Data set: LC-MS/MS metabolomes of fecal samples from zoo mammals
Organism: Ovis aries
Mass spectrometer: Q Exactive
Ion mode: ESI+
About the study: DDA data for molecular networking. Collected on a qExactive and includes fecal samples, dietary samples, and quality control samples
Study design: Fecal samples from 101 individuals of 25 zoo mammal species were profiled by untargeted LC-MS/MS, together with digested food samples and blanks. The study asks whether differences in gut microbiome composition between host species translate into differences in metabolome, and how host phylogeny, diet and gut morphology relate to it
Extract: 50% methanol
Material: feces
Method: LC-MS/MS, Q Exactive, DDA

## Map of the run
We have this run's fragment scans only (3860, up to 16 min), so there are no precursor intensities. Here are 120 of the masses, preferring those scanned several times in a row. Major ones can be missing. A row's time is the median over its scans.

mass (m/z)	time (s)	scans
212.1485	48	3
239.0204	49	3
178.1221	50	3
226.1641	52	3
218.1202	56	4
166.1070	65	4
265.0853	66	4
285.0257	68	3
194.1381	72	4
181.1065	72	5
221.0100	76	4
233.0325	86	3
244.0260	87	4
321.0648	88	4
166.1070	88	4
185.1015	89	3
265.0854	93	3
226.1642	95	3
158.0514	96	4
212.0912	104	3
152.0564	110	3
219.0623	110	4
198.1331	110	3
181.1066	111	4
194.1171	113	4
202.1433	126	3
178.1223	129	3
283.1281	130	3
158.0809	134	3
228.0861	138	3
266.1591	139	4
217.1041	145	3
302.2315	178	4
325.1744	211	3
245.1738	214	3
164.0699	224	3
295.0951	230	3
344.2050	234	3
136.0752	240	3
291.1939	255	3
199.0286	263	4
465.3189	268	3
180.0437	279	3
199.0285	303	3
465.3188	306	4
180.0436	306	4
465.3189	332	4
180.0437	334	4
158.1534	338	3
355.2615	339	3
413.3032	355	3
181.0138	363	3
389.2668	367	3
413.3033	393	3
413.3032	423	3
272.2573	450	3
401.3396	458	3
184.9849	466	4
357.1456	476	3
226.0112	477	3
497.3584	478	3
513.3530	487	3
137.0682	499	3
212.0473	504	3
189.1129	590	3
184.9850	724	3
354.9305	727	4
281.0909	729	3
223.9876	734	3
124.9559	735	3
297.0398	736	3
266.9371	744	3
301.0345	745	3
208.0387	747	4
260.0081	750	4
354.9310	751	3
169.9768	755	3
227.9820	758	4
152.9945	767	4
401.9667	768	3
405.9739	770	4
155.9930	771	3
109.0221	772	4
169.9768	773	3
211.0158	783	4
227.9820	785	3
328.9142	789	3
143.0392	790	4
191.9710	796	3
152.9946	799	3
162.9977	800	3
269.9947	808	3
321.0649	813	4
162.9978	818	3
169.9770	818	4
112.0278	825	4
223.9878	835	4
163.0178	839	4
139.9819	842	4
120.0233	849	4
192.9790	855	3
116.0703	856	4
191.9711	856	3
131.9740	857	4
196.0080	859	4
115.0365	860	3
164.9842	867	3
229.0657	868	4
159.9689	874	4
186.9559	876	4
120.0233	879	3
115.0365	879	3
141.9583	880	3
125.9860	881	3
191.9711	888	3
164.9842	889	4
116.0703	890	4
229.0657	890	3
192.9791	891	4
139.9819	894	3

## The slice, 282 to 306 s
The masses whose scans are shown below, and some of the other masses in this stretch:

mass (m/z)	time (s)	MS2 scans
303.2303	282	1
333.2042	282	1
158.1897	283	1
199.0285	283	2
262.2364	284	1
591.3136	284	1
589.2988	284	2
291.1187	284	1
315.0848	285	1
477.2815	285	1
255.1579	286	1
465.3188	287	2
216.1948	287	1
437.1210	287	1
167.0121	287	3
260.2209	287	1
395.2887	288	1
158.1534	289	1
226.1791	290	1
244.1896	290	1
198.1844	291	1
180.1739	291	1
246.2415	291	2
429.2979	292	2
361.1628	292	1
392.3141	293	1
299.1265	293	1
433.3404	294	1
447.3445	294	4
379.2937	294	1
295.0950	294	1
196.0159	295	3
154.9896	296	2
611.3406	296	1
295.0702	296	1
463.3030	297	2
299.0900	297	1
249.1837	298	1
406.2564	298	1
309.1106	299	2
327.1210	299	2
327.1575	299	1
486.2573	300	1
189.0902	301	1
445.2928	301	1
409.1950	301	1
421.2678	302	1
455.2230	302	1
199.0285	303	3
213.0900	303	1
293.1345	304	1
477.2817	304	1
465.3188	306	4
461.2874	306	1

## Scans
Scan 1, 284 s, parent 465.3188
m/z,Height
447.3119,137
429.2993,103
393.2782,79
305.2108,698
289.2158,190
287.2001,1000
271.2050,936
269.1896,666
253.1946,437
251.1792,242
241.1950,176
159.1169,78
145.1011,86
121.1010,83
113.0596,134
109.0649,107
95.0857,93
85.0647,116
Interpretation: Composition C27H45O6+; not identified further. (p = 0.99). Likely class: Steroids and steroid derivatives.
Peak formulas, by exact mass:
- m/z 447.3119 C27H43O5+ (loss of H2O)
- m/z 429.2993 C27H41O4+ (loss of 2 H2O)
- m/z 393.2782 C27H37O2+
- m/z 305.2108 C19H29O3+ (loss of C8H16O3)
- m/z 289.2158 C19H29O2+ (loss of C8H16O4)
- m/z 287.2001 C19H27O2+ (loss of C8H18O4)
- m/z 271.2050 C19H27O+ (loss of C8H18O5)
- m/z 253.1946 C19H25+
- m/z 251.1792 C19H23+
- m/z 241.1950 C18H25+
- m/z 159.1169 C12H15+
- m/z 145.1011 C11H13+
- m/z 121.1010 C9H13+
- m/z 113.0596 C6H9O2+
- m/z 109.0649 C7H9O+
- m/z 95.0857 C7H11+
- m/z 85.0647 C5H9O+

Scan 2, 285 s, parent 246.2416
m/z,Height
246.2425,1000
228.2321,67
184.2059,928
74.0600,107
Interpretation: C14H32NO2+; most likely C14H31NO2 as [M+H]+. No structure assigned. (p = 0.94).
Peak formulas, by exact mass:
- m/z 246.2425 C14H32NO2+ (precursor)
- m/z 228.2321 C14H30NO+ (loss of H2O)
- m/z 184.2059 C12H26N+ (loss of C2H6O2)
- m/z 74.0600 C3H8NO+ (loss of C11H24O)

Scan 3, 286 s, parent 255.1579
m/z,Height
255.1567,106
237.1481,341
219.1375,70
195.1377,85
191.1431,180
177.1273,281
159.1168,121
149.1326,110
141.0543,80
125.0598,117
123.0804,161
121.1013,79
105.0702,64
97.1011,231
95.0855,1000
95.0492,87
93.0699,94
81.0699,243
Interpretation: Composition C14H23O4+; not identified further. (p = 1.00).
Peak formulas, by exact mass:
- m/z 255.1567 C14H23O4+ (precursor)
- m/z 237.1481 C14H21O3+ (loss of H2O)
- m/z 219.1375 C14H19O2+ (loss of 2 H2O)
- m/z 195.1377 C12H19O2+ (loss of C2H4O2)
- m/z 191.1431 C13H19O+ (loss of CH2O2 + H2O)
- m/z 177.1273 C12H17O+ (loss of C2H6O3)
- m/z 159.1168 C12H15+
- m/z 149.1326 C11H17+ (loss of C3H6O4)
- m/z 141.0543 C7H9O3+ (loss of C7H14O)
- m/z 125.0598 C7H9O2+ (loss of C7H14O2)
- m/z 123.0804 C8H11O+ (loss of C6H12O3)
- m/z 121.1013 C9H13+ (loss of C5H10O4)
- m/z 105.0702 C8H9+ (loss of C6H14O4)
- m/z 97.1011 C7H13+ (loss of C7H10O4)
- m/z 95.0855 C7H11+ (loss of C7H12O4)
- m/z 95.0492 C6H7O+ (loss of C8H16O3)
- m/z 93.0699 C7H9+ (loss of C7H14O4)
- m/z 81.0699 C6H9+ (loss of C8H14O4)

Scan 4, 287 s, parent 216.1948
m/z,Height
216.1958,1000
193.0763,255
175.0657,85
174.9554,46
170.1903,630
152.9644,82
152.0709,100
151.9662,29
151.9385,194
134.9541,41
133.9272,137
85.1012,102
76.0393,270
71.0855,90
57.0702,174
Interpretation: C12H26NO2+; most likely C12H25NO2 as [M+H]+. No structure assigned. (p = 1.00). Likely class: Carboxylic acids and derivatives.
Peak formulas, by exact mass:
- m/z 216.1958 C12H26NO2+ (precursor)
- m/z 170.1903 C11H24N+ (loss of CH2O2)
- m/z 85.1012 C6H13+ (loss of C6H13NO2)
- m/z 76.0393 C2H6NO2+ (loss of C10H20)
- m/z 71.0855 C5H11+ (loss of C7H15NO2)
- m/z 57.0702 C4H9+ (loss of C8H17NO2)

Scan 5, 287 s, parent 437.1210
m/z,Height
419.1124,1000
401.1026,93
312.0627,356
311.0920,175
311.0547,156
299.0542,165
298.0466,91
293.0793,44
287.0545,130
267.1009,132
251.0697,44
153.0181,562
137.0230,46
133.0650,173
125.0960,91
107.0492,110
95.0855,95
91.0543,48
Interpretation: Composition C24H21O8+; not identified further. (p = 0.96).
Peak formulas, by exact mass:
- m/z 419.1124 C24H19O7+ (loss of H2O)
- m/z 401.1026 C24H17O6+ (loss of 2 H2O)
- m/z 312.0627 C17H12O6+•
- m/z 311.0920 C18H15O5+ (loss of C6H6O3)
- m/z 311.0547 C17H11O6+ (loss of C7H10O2)
- m/z 299.0542 C16H11O6+ (loss of C8H10O2)
- m/z 287.0545 C15H11O6+ (loss of C9H10O2)
- m/z 267.1009 C17H15O3+ (loss of C7H6O5)
- m/z 251.0697 C16H11O3+ (loss of C8H10O5)
- m/z 153.0181 C7H5O4+
- m/z 137.0230 C7H5O3+
- m/z 133.0650 C9H9O+
- m/z 125.0960 C8H13O+
- m/z 107.0492 C7H7O+
- m/z 95.0855 C7H11+
- m/z 91.0543 C7H7+

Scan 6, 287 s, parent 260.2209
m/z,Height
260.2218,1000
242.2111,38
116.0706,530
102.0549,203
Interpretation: C14H30NO3+; most likely C14H29NO3 as [M+H]+. No structure assigned. (p = 0.90).
Peak formulas, by exact mass:
- m/z 260.2218 C14H30NO3+ (precursor)
- m/z 242.2111 C14H28NO2+ (loss of H2O)
- m/z 116.0706 C5H10NO2+ (loss of C9H20O)
- m/z 102.0549 C4H8NO2+ (loss of C10H22O)

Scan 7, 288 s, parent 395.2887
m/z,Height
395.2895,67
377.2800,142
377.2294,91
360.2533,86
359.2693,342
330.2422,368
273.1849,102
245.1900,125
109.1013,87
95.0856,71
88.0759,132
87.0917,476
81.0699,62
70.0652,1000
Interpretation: C22H39N2O4+; most likely C22H38N2O4 as [M+H]+. No structure assigned. (p = 0.83).
Peak formulas, by exact mass:
- m/z 395.2895 C22H39N2O4+ (precursor)
- m/z 377.2800 C22H37N2O3+ (loss of H2O)
- m/z 360.2533 C22H34NO3+ (loss of H2O + NH3)
- m/z 359.2693 C22H35N2O2+ (loss of 2 H2O)
- m/z 330.2422 C21H32NO2+
- m/z 245.1900 C17H25O+ (loss of C5H14N2O3)
- m/z 109.1013 C8H13+
- m/z 95.0856 C7H11+
- m/z 88.0759 C4H10NO+
- m/z 87.0917 C4H11N2+
- m/z 81.0699 C6H9+
- m/z 70.0652 C4H8N+

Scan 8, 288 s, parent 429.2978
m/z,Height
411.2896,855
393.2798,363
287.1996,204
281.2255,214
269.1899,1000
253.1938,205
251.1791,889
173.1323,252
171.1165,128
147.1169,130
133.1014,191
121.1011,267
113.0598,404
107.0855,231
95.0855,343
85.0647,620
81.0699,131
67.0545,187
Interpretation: Composition C27H41O4+; not identified further. (p = 1.00).
Peak formulas, by exact mass:
- m/z 411.2896 C27H39O3+ (loss of H2O)
- m/z 393.2798 C27H37O2+ (loss of 2 H2O)
- m/z 287.1996 C19H27O2+ (loss of C8H14O2)
- m/z 281.2255 C21H29+ (loss of C6H12O4)
- m/z 269.1899 C19H25O+ (loss of C8H16O3)
- m/z 251.1791 C19H23+ (loss of C8H18O4)
- m/z 173.1323 C13H17+
- m/z 171.1165 C13H15+
- m/z 147.1169 C11H15+
- m/z 133.1014 C10H13+
- m/z 121.1011 C9H13+
- m/z 113.0598 C6H9O2+
- m/z 107.0855 C8H11+
- m/z 95.0855 C7H11+
- m/z 85.0647 C5H9O+
- m/z 81.0699 C6H9+
- m/z 67.0545 C5H7+

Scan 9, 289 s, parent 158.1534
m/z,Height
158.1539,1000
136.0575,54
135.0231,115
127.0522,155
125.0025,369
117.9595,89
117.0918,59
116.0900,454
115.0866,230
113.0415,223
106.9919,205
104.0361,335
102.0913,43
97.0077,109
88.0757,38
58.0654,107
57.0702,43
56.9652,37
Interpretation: Tentative composition C9H20NO+. May be an in-source fragment. Some main peaks are unassigned, so the spectrum may be mixed.

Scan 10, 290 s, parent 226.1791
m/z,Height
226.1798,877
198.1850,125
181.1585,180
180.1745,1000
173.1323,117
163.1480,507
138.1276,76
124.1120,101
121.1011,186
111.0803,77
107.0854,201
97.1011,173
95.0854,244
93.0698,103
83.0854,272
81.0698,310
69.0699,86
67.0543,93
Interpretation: Composition C13H24NO2+; not identified further. (p = 1.00).
Peak formulas, by exact mass:
- m/z 226.1798 C13H24NO2+ (precursor)
- m/z 198.1850 C12H24NO+ (loss of CO)
- m/z 181.1585 C12H21O+ (loss of CH3NO)
- m/z 180.1745 C12H22N+ (loss of CH2O2)
- m/z 173.1323 C13H17+ (loss of 2 H2O + NH3)
- m/z 163.1480 C12H19+ (loss of CH5NO2)
- m/z 138.1276 C9H16N+ (loss of C4H8O2)
- m/z 124.1120 C8H14N+ (loss of C5H10O2)
- m/z 121.1011 C9H13+ (loss of C4H11NO2)
- m/z 111.0803 C7H11O+ (loss of C6H13NO)
- m/z 107.0854 C8H11+ (loss of C5H13NO2)
- m/z 97.1011 C7H13+ (loss of C6H11NO2)
- m/z 95.0854 C7H11+ (loss of C6H13NO2)
- m/z 93.0698 C7H9+ (loss of C6H15NO2)
- m/z 83.0854 C6H11+ (loss of C7H13NO2)
- m/z 81.0698 C6H9+ (loss of C7H15NO2)
- m/z 69.0699 C5H9+ (loss of C8H15NO2)
- m/z 67.0543 C5H7+ (loss of C8H17NO2)

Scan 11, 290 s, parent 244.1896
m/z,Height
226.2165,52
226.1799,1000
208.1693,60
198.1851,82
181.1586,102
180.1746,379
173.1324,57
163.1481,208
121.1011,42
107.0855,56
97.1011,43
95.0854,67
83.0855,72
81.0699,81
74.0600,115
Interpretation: C13H26NO3+; most likely C13H25NO3 as [M+H]+. No structure assigned. (p = 0.98). Likely class: Fatty Acyls.
Candidates for C13H25NO3 [M+H]+, with the chance of each:
- 13-amino-13-oxotridecanoic acid, NC(=O)CCCCCCCCCCCC(=O)O (in silico) 0.21
- something else 0.79
Peak formulas, by exact mass:
- m/z 226.1799 C13H24NO2+ (loss of H2O)
- m/z 208.1693 C13H22NO+ (loss of 2 H2O)
- m/z 198.1851 C12H24NO+ (loss of CH2O2)
- m/z 181.1586 C12H21O+ (loss of CH5NO2)
- m/z 180.1746 C12H22N+ (loss of CH2O2 + H2O)
- m/z 173.1324 C13H17+
- m/z 163.1481 C12H19+
- m/z 121.1011 C9H13+
- m/z 107.0855 C8H11+
- m/z 97.1011 C7H13+ (loss of C6H13NO3)
- m/z 95.0854 C7H11+ (loss of C6H15NO3)
- m/z 83.0855 C6H11+ (loss of C7H15NO3)
- m/z 81.0699 C6H9+ (loss of C7H17NO3)
- m/z 74.0600 C3H8NO+ (loss of C10H18O2)

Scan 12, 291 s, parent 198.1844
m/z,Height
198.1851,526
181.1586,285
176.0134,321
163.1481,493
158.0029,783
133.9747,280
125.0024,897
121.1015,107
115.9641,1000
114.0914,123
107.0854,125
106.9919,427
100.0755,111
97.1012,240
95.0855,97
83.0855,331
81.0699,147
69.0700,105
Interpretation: Tentative composition C12H24NO+. Some main peaks are unassigned, so the spectrum may be mixed.

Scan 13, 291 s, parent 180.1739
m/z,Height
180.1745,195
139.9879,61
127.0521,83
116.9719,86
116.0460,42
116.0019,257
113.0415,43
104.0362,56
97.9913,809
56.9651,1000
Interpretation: Tentative composition C12H22N+. Another ion of the same compound would help confirm this. Some main peaks are unassigned, so the spectrum may be mixed.

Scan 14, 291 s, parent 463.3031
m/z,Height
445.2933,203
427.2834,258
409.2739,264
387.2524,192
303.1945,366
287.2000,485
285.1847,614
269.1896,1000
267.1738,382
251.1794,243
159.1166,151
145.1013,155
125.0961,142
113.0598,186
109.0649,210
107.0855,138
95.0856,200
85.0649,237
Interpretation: Composition C27H43O6+; not identified further. (p = 1.00).
Peak formulas, by exact mass:
- m/z 445.2933 C27H41O5+ (loss of H2O)
- m/z 427.2834 C27H39O4+ (loss of 2 H2O)
- m/z 409.2739 C27H37O3+ (loss of 3 H2O)
- m/z 387.2524 C24H35O4+ (loss of C3H8O2)
- m/z 303.1945 C19H27O3+ (loss of C8H16O3)
- m/z 287.2000 C19H27O2+ (loss of C8H16O4)
- m/z 285.1847 C19H25O2+ (loss of C8H18O4)
- m/z 269.1896 C19H25O+ (loss of C8H18O5)
- m/z 251.1794 C19H23+
- m/z 159.1166 C12H15+
- m/z 145.1013 C11H13+
- m/z 125.0961 C8H13O+
- m/z 113.0598 C6H9O2+
- m/z 109.0649 C7H9O+
- m/z 107.0855 C8H11+
- m/z 95.0856 C7H11+
- m/z 85.0649 C5H9O+

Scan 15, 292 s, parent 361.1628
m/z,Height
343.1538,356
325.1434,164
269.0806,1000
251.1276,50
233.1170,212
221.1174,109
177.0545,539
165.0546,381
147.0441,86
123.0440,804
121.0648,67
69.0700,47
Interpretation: C20H25O6+; most likely C20H24O6 as [M+H]+. No structure assigned. (p = 0.98).
Peak formulas, by exact mass:
- m/z 343.1538 C20H23O5+ (loss of H2O)
- m/z 325.1434 C20H21O4+ (loss of 2 H2O)
- m/z 251.1276 C14H19O4+ (loss of C6H6O2)
- m/z 233.1170 C14H17O3+ (loss of C6H8O3)
- m/z 221.1174 C13H17O3+ (loss of C7H8O3)
- m/z 177.0545 C10H9O3+ (loss of C10H16O3)
- m/z 165.0546 C9H9O3+ (loss of C11H16O3)
- m/z 147.0441 C9H7O2+
- m/z 123.0440 C7H7O2+
- m/z 121.0648 C8H9O+
- m/z 69.0700 C5H9+

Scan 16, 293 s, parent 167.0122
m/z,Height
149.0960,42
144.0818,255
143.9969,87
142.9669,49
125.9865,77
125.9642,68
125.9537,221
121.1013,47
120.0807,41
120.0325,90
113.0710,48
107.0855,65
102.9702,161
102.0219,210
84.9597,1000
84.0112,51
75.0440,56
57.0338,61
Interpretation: Likely calcium adduct ion: CaC5H7N2O2+. (p = 0.60)

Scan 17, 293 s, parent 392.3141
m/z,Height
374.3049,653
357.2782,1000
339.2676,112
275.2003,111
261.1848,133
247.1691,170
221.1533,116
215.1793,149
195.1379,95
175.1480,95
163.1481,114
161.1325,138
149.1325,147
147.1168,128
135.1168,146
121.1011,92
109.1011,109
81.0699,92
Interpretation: Composition C24H42NO3+; not identified further. (p = 1.00). Likely class: Steroids and steroid derivatives.
Peak formulas, by exact mass:
- m/z 374.3049 C24H40NO2+ (loss of H2O)
- m/z 357.2782 C24H37O2+ (loss of H2O + NH3)
- m/z 339.2676 C24H35O+ (loss of 2 H2O + NH3)
- m/z 275.2003 C18H27O2+ (loss of C6H15NO)
- m/z 261.1848 C17H25O2+ (loss of C7H17NO)
- m/z 247.1691 C16H23O2+ (loss of C8H19NO)
- m/z 221.1533 C14H21O2+ (loss of C10H21NO)
- m/z 215.1793 C16H23+ (loss of C8H19NO3)
- m/z 195.1379 C12H19O2+ (loss of C12H23NO)
- m/z 175.1480 C13H19+
- m/z 163.1481 C12H19+
- m/z 161.1325 C12H17+
- m/z 149.1325 C11H17+
- m/z 147.1168 C11H15+
- m/z 135.1168 C10H15+
- m/z 121.1011 C9H13+
- m/z 109.1011 C8H13+
- m/z 81.0699 C6H9+

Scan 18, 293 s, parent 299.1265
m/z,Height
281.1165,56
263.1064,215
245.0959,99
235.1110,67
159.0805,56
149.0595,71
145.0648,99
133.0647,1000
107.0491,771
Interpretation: C18H18O4, seen as [M+H]+. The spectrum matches Enterolactone, O=C1OCC(Cc2cccc(O)c2)C1Cc1cccc(O)c1 (MSI level 2). (Lignans, neolignans and related compounds > Furanoid lignans).
Peak formulas, by exact mass:
- m/z 281.1165 C18H17O3+ (loss of H2O)
- m/z 263.1064 C18H15O2+ (loss of 2 H2O)
- m/z 245.0959 C18H13O+ (loss of 3 H2O)
- m/z 235.1110 C17H15O+ (loss of CH2O2 + H2O)
- m/z 159.0805 C11H11O+ (loss of C7H8O3)
- m/z 149.0595 C9H9O2+ (loss of C9H10O2)
- m/z 145.0648 C10H9O+ (loss of C8H10O3)
- m/z 133.0647 C9H9O+ (loss of C9H10O3)
- m/z 107.0491 C7H7O+ from *Cc1cccc(O)c1

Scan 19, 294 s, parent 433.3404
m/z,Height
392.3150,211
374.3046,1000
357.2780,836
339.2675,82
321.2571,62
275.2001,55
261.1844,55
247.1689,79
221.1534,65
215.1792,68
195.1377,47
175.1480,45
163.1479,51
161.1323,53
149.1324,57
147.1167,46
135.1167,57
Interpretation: Composition C26H45N2O3+; not identified further. Another ion of the same compound would help confirm this. (p = 0.95).
Peak formulas, by exact mass:
- m/z 392.3150 C24H42NO3+ (loss of C2H3N)
- m/z 374.3046 C24H40NO2+ (loss of C2H5NO)
- m/z 357.2780 C24H37O2+ (loss of C2H8N2O)
- m/z 339.2675 C24H35O+
- m/z 321.2571 C24H33+
- m/z 275.2001 C18H27O2+ (loss of C8H18N2O)
- m/z 261.1844 C17H25O2+ (loss of C9H20N2O)
- m/z 247.1689 C16H23O2+ (loss of C10H22N2O)
- m/z 221.1534 C14H21O2+
- m/z 215.1792 C16H23+
- m/z 195.1377 C12H19O2+
- m/z 175.1480 C13H19+
- m/z 163.1479 C12H19+
- m/z 161.1323 C12H17+
- m/z 149.1324 C11H17+
- m/z 147.1167 C11H15+
- m/z 135.1167 C10H15+

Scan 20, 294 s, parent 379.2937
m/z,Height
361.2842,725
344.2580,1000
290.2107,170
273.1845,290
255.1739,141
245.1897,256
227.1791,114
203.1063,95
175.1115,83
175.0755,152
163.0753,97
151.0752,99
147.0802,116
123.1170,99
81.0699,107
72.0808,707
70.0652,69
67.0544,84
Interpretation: C22H39N2O3+; most likely C22H38N2O3 as [M+H]+. No structure assigned. (p = 0.87).
Peak formulas, by exact mass:
- m/z 361.2842 C22H37N2O2+ (loss of H2O)
- m/z 344.2580 C22H34NO2+ (loss of H2O + NH3)
- m/z 290.2107 C18H28NO2+ (loss of C4H11NO)
- m/z 245.1897 C17H25O+ (loss of C5H14N2O2)
- m/z 203.1063 C13H15O2+
- m/z 175.1115 C12H15O+
- m/z 175.0755 C11H11O2+
- m/z 163.0753 C10H11O2+
- m/z 151.0752 C9H11O2+
- m/z 147.0802 C10H11O+
- m/z 123.1170 C9H15+
- m/z 81.0699 C6H9+
- m/z 72.0808 C4H10N+
- m/z 70.0652 C4H8N+
- m/z 67.0544 C5H7+

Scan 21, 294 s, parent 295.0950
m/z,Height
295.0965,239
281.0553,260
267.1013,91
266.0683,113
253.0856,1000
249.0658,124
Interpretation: Composition C18H15O4+; not identified further. (p = 0.96).
Peak formulas, by exact mass:
- m/z 295.0965 C18H15O4+ (precursor)
- m/z 267.1013 C17H15O3+ (loss of CO)
- m/z 253.0856 C16H13O3+ (loss of C2H2O)

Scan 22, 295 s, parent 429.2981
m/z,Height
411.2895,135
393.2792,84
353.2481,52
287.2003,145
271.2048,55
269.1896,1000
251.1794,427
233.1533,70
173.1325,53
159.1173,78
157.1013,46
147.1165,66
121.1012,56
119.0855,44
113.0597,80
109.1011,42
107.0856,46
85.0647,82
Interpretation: Composition C27H41O4+; not identified further. (p = 1.00). Likely class: Steroids and steroid derivatives.
Peak formulas, by exact mass:
- m/z 411.2895 C27H39O3+ (loss of H2O)
- m/z 393.2792 C27H37O2+ (loss of 2 H2O)
- m/z 353.2481 C24H33O2+ (loss of C3H8O2)
- m/z 287.2003 C19H27O2+ (loss of C8H14O2)
- m/z 271.2048 C19H27O+ (loss of C8H14O3)
- m/z 269.1896 C19H25O+ (loss of C8H16O3)
- m/z 251.1794 C19H23+ (loss of C8H18O4)
- m/z 233.1533 C15H21O2+ (loss of C12H20O2)
- m/z 173.1325 C13H17+
- m/z 159.1173 C12H15+
- m/z 157.1013 C12H13+
- m/z 147.1165 C11H15+
- m/z 121.1012 C9H13+
- m/z 119.0855 C9H11+
- m/z 113.0597 C6H9O2+
- m/z 109.1011 C8H13+
- m/z 107.0856 C8H11+
- m/z 85.0647 C5H9O+

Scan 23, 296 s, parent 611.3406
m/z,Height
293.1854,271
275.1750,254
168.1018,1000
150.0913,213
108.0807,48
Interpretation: Tentative composition C33H47N4O7+. (p = 0.83). Likely class: Tetrapyrroles and derivatives. This scan alone may not settle the call.
Peak formulas, by exact mass:
- m/z 293.1854 C16H25N2O3+
- m/z 275.1750 C16H23N2O2+
- m/z 168.1018 C9H14NO2+
- m/z 150.0913 C9H12NO+
- m/z 108.0807 C7H10N+

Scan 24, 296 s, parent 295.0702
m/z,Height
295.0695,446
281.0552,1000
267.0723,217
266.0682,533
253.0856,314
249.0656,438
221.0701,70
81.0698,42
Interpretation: Composition C16H11N2O4+; not identified further. (p = 0.99).
Peak formulas, by exact mass:
- m/z 295.0695 C16H11N2O4+ (precursor)
- m/z 281.0552 C15H9N2O4+ (loss of CH2)
- m/z 266.0682 C15H10N2O3+•
- m/z 249.0656 C15H9N2O2+ (loss of CH2O2)
- m/z 221.0701 C14H9N2O+ (loss of C2H2O3)

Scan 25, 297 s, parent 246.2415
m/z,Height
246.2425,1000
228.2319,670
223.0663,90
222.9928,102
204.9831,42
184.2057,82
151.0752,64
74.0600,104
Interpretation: C14H32NO2+; most likely C14H31NO2 as [M+H]+. No structure assigned. (p = 0.98). Likely class: Organonitrogen compounds.
Candidates for C14H31NO2 [M+H]+, with the chance of each:
- 1-(2-hydroxyethylamino)dodecan-2-ol, CCCCCCCCCCC(O)CNCCO 0.40
- 2-(2-hydroxyethylamino)dodecan-1-ol, CCCCCCCCCCC(CO)NCCO 0.06
- something else 0.54
Peak formulas, by exact mass:
- m/z 246.2425 C14H32NO2+ (precursor)
- m/z 228.2319 C14H30NO+ (loss of H2O)
- m/z 184.2057 C12H26N+ (loss of C2H6O2)
- m/z 74.0600 C3H8NO+ (loss of C11H24O)

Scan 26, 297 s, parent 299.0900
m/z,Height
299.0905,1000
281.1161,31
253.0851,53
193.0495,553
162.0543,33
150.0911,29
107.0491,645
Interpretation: Composition C17H15O5+; not identified further. (p = 1.00). Likely class: Benzopyrans.
Peak formulas, by exact mass:
- m/z 299.0905 C17H15O5+ (precursor)
- m/z 253.0851 C16H13O3+ (loss of CH2O2)
- m/z 193.0495 C10H9O4+ (loss of C7H6O)
- m/z 107.0491 C7H7O+ (loss of C10H8O4)

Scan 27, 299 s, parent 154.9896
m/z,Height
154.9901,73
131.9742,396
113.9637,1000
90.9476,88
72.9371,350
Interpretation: Likely inorganic or metal-containing ion. (p = 0.80)

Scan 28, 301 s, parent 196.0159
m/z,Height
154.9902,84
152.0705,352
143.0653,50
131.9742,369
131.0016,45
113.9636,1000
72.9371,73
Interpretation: Likely iron adduct ion: FeC6H10N3O+. (p = 0.86)

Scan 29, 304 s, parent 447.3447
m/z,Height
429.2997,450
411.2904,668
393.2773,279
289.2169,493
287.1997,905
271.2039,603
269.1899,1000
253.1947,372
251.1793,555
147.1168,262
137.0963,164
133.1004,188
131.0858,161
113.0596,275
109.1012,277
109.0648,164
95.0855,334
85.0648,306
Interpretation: Tentative composition C28H47O4+. This scan alone may not settle the call. (p = 0.80).
Peak formulas, by exact mass:
- m/z 289.2169 C19H29O2+ (loss of C9H18O2)
- m/z 287.1997 C19H27O2+ (loss of C9H20O2)
- m/z 147.1168 C11H15+
- m/z 137.0963 C9H13O+
- m/z 133.1004 C10H13+
- m/z 131.0858 C10H11+
- m/z 113.0596 C6H9O2+
- m/z 109.1012 C8H13+
- m/z 109.0648 C7H9O+
- m/z 95.0855 C7H11+
- m/z 85.0648 C5H9O+

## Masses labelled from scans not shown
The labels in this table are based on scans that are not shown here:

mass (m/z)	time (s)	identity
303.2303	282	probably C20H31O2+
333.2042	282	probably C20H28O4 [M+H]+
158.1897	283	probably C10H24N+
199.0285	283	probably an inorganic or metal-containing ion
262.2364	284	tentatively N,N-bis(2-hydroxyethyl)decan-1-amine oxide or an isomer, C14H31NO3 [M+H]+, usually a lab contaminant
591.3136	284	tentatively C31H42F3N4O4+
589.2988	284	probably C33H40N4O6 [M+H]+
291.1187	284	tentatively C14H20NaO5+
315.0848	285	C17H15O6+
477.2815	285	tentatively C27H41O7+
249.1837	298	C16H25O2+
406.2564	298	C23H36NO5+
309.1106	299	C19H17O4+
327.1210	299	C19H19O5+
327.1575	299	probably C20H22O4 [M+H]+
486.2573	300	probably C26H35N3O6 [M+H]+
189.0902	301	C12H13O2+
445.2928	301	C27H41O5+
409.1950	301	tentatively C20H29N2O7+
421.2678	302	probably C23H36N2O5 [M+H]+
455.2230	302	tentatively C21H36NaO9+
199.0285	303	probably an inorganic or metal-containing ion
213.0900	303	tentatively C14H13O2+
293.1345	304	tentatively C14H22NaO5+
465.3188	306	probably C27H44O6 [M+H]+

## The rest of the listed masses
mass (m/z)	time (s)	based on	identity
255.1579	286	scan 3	C14H23O4+
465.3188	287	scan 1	C27H45O6+
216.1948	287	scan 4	probably C12H25NO2 [M+H]+
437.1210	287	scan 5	C24H21O8+
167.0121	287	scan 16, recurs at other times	probably a calcium adduct ion (perhaps background, or a peak's tail)
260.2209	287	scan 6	probably C14H29NO3 [M+H]+
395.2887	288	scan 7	probably C22H38N2O4 [M+H]+
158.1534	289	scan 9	tentatively C9H20NO+ (the spectrum may be mixed)
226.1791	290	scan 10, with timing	probably [M+H-H2O]+ of the molecule that gives 244.1896 (C13H25NO3)
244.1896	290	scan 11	probably C13H25NO3 [M+H]+
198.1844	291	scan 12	tentatively C12H24NO+ (the spectrum may be mixed)
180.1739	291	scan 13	tentatively C12H22N+ (the spectrum may be mixed)
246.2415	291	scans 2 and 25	probably C14H31NO2 [M+H]+
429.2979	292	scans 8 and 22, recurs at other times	C27H41O4+ (perhaps background, or a peak's tail)
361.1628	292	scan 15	probably C20H24O6 [M+H]+
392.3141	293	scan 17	C24H42NO3+
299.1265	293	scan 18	putatively Enterolactone, C18H18O4 [M+H]+
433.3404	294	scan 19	probably C26H45N2O3+
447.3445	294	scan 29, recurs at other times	tentatively C28H47O4+ (perhaps background, or a peak's tail)
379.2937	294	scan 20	probably C22H38N2O3 [M+H]+
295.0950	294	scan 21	C18H15O4+
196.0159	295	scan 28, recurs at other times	probably an iron adduct ion (perhaps background, or a peak's tail)
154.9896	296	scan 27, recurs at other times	probably an inorganic or metal-containing ion (perhaps background, or a peak's tail)
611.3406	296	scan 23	tentatively C33H47N4O7+
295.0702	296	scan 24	C16H11N2O4+
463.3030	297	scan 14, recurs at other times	C27H43O6+ (perhaps background, or a peak's tail)
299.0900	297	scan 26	C17H15O5+
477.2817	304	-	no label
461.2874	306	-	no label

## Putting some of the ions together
- At 290 s, 2 masses probably come from one molecule, C13H25NO3: 244.1896 [M+H]+ and 226.1791 [M+H-H2O]+.